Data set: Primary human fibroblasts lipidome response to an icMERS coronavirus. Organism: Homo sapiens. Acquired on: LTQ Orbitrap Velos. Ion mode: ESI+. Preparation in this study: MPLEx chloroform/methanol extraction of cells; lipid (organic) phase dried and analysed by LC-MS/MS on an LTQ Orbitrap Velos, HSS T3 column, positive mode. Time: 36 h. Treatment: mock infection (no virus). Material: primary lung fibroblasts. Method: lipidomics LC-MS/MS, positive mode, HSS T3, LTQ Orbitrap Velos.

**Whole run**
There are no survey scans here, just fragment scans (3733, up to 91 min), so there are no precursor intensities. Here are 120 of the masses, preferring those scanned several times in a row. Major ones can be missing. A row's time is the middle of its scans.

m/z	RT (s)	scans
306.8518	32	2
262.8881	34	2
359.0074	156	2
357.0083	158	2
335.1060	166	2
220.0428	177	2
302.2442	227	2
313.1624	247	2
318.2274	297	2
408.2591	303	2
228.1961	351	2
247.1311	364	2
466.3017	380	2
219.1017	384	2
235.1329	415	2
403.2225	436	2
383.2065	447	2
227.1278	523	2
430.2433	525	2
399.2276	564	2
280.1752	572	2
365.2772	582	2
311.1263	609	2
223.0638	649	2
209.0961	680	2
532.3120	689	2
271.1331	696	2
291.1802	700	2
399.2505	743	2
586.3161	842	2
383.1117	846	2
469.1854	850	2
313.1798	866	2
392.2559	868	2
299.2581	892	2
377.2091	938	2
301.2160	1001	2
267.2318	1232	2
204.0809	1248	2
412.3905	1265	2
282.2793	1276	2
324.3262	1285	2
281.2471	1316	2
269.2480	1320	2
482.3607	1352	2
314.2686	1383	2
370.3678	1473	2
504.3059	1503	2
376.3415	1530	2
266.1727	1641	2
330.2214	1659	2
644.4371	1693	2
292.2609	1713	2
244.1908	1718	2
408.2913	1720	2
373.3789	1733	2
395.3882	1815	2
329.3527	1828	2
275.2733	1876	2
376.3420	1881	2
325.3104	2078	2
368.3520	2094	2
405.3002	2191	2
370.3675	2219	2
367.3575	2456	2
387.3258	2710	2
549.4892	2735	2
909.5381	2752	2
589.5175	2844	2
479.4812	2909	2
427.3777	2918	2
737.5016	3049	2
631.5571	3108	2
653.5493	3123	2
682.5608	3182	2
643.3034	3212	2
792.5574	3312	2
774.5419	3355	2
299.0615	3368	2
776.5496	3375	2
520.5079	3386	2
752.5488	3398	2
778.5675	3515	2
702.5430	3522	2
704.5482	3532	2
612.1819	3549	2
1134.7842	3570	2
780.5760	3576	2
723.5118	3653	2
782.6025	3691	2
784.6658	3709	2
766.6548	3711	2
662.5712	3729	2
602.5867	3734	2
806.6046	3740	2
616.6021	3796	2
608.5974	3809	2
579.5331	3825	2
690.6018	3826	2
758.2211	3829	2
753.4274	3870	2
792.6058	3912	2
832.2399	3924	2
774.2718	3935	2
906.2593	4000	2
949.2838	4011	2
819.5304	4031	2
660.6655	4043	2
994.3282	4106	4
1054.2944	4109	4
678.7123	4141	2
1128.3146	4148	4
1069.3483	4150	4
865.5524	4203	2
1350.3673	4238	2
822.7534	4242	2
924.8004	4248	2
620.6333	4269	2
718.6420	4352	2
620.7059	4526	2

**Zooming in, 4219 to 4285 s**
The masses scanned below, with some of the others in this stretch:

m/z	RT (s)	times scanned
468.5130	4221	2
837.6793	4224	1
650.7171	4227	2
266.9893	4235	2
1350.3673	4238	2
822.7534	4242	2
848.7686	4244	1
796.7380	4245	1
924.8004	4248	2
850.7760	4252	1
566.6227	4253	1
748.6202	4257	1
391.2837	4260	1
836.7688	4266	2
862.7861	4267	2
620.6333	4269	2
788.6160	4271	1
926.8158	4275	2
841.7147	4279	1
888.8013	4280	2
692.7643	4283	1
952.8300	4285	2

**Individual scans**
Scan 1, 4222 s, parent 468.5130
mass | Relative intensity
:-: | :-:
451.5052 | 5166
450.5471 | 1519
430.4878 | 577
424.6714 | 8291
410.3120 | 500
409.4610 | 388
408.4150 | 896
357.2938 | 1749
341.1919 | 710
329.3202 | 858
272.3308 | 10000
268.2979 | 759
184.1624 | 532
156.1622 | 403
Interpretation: Ion formula C31H66NO+; adduct and structure open. This scan alone may not settle the call. Some main peaks are unassigned, so the spectrum may be mixed.

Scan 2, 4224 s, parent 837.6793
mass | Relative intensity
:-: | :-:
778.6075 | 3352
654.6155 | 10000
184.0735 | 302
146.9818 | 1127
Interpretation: Probably SM 42:1;O2, C47H95N2O6P, as [M+Na]+. Confidence 0.83.
Assigned peaks: 146.9818 = C2H5NaO4P+; 778.6075 = C44H86NNaO6P+ (C3H9N lost)

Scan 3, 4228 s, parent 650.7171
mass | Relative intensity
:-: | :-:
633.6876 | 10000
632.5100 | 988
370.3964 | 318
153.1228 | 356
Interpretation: Reads as inorganic or metal-containing ion. This scan alone may not settle the call. Confidence 0.77.

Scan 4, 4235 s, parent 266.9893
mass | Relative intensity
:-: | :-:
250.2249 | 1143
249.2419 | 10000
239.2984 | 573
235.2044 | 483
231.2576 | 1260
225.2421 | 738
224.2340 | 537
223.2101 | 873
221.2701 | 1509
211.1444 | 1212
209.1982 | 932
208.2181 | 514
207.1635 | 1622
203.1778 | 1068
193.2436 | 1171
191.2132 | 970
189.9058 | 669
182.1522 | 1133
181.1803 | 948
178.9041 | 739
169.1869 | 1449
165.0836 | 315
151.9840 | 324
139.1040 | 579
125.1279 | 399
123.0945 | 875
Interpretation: Reads as inorganic or metal-containing ion. This scan alone may not settle the call. Confidence 0.78.

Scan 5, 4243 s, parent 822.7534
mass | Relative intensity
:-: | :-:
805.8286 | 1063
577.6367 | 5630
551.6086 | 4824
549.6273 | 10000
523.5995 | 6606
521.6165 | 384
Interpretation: Ion formula C51H100NO6+; adduct and structure open. This scan alone may not settle the call.

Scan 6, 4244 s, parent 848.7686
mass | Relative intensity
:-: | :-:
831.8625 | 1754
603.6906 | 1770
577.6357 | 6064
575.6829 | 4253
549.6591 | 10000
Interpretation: Best ion formula, uncertain: C53H102NO6+.

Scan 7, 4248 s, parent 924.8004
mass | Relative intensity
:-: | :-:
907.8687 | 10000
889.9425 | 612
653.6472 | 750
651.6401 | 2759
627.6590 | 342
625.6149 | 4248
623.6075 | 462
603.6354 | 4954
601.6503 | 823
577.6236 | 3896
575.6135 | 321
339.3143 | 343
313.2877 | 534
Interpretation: Best ion formula, uncertain: C59H106NO6+.

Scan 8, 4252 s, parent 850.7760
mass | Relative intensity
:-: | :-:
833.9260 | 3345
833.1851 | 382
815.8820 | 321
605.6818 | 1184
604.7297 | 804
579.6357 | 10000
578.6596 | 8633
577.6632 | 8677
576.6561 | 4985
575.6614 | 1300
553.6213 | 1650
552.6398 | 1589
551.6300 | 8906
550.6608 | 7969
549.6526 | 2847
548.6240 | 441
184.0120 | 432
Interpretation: Best ion formula, uncertain: C53H102NO6+. What was isolated is the M+2 isotope of that ion.

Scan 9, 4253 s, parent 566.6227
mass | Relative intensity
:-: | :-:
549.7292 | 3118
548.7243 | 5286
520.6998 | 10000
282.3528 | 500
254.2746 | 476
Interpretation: Ion formula C38H80NO+; adduct and structure open. This scan alone may not settle the call.

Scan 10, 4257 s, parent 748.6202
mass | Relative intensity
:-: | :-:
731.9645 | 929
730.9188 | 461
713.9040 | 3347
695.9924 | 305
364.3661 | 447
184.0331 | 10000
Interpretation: Best ion formula, uncertain: C42H87NO7P+. This scan alone may not settle the call. Some main peaks are unassigned, so the spectrum may be mixed.

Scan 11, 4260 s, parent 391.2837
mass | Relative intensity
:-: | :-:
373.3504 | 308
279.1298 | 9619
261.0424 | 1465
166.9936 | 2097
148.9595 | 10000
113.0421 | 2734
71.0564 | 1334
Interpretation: Best ion formula, uncertain: C24H39O4+. This scan alone may not settle the call. Some main peaks are unassigned, so the spectrum may be mixed.

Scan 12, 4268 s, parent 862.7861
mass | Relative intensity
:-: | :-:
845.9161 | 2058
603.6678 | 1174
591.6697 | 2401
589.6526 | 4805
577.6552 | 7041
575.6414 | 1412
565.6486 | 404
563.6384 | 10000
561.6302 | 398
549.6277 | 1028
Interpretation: Best ion formula, uncertain: C54H104NO6+. This scan alone may not settle the call. Confidence 0.69.

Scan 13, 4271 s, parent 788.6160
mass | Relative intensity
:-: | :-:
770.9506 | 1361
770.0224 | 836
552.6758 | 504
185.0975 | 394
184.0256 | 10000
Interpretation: Best ion formula, uncertain: C44H87NO8P+.

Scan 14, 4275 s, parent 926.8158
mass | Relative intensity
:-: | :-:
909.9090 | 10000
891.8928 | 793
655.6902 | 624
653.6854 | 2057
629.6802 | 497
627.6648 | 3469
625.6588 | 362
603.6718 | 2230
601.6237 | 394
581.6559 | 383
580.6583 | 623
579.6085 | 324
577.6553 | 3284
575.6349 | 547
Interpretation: Best ion formula, uncertain: C59H108NO6+.

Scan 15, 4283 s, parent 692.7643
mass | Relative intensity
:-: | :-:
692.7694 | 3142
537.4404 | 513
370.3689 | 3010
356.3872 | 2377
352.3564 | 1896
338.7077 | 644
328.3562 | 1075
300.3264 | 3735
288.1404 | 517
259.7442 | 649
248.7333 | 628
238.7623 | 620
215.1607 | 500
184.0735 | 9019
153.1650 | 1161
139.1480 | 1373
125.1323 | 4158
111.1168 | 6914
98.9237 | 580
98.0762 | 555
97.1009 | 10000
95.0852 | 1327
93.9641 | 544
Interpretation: Low-mass fragments fit 139.1480 C10H19+, 125.1323 C9H17+, 111.1168 C8H15+, 97.1009 C7H13+, 95.0852 C7H11+. No formula scored well. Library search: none.

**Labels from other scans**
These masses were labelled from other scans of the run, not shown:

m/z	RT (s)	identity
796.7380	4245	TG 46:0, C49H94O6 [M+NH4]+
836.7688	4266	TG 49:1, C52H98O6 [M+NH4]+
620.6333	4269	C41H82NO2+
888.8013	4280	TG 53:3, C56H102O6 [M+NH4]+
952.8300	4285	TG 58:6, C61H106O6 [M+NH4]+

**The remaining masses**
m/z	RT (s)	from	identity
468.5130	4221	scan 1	probably C31H66NO+ (the spectrum may be mixed)
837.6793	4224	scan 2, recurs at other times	likely SM 42:1;O2, C47H95N2O6P [M+Na]+ (perhaps background, or a peak's tail)
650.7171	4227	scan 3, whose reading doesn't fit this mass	unknown
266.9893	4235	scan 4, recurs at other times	probably an inorganic or metal-containing ion (perhaps background, or a peak's tail)
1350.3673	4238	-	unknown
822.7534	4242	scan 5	probably C51H100NO6+
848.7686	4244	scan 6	tentatively C53H102NO6+
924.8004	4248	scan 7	tentatively C59H106NO6+
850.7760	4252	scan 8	perhaps an isotope peak of C53H102NO6+
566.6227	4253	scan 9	probably C38H80NO+
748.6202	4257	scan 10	tentatively C42H87NO7P+ (the spectrum may be mixed)
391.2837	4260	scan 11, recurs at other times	tentatively C24H39O4+ (the spectrum may be mixed) (perhaps background, or a peak's tail)
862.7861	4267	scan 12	tentatively C54H104NO6+
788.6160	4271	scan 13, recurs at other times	tentatively C44H87NO8P+ (perhaps background, or a peak's tail)
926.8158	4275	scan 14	tentatively C59H108NO6+
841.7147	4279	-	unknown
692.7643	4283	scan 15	unknown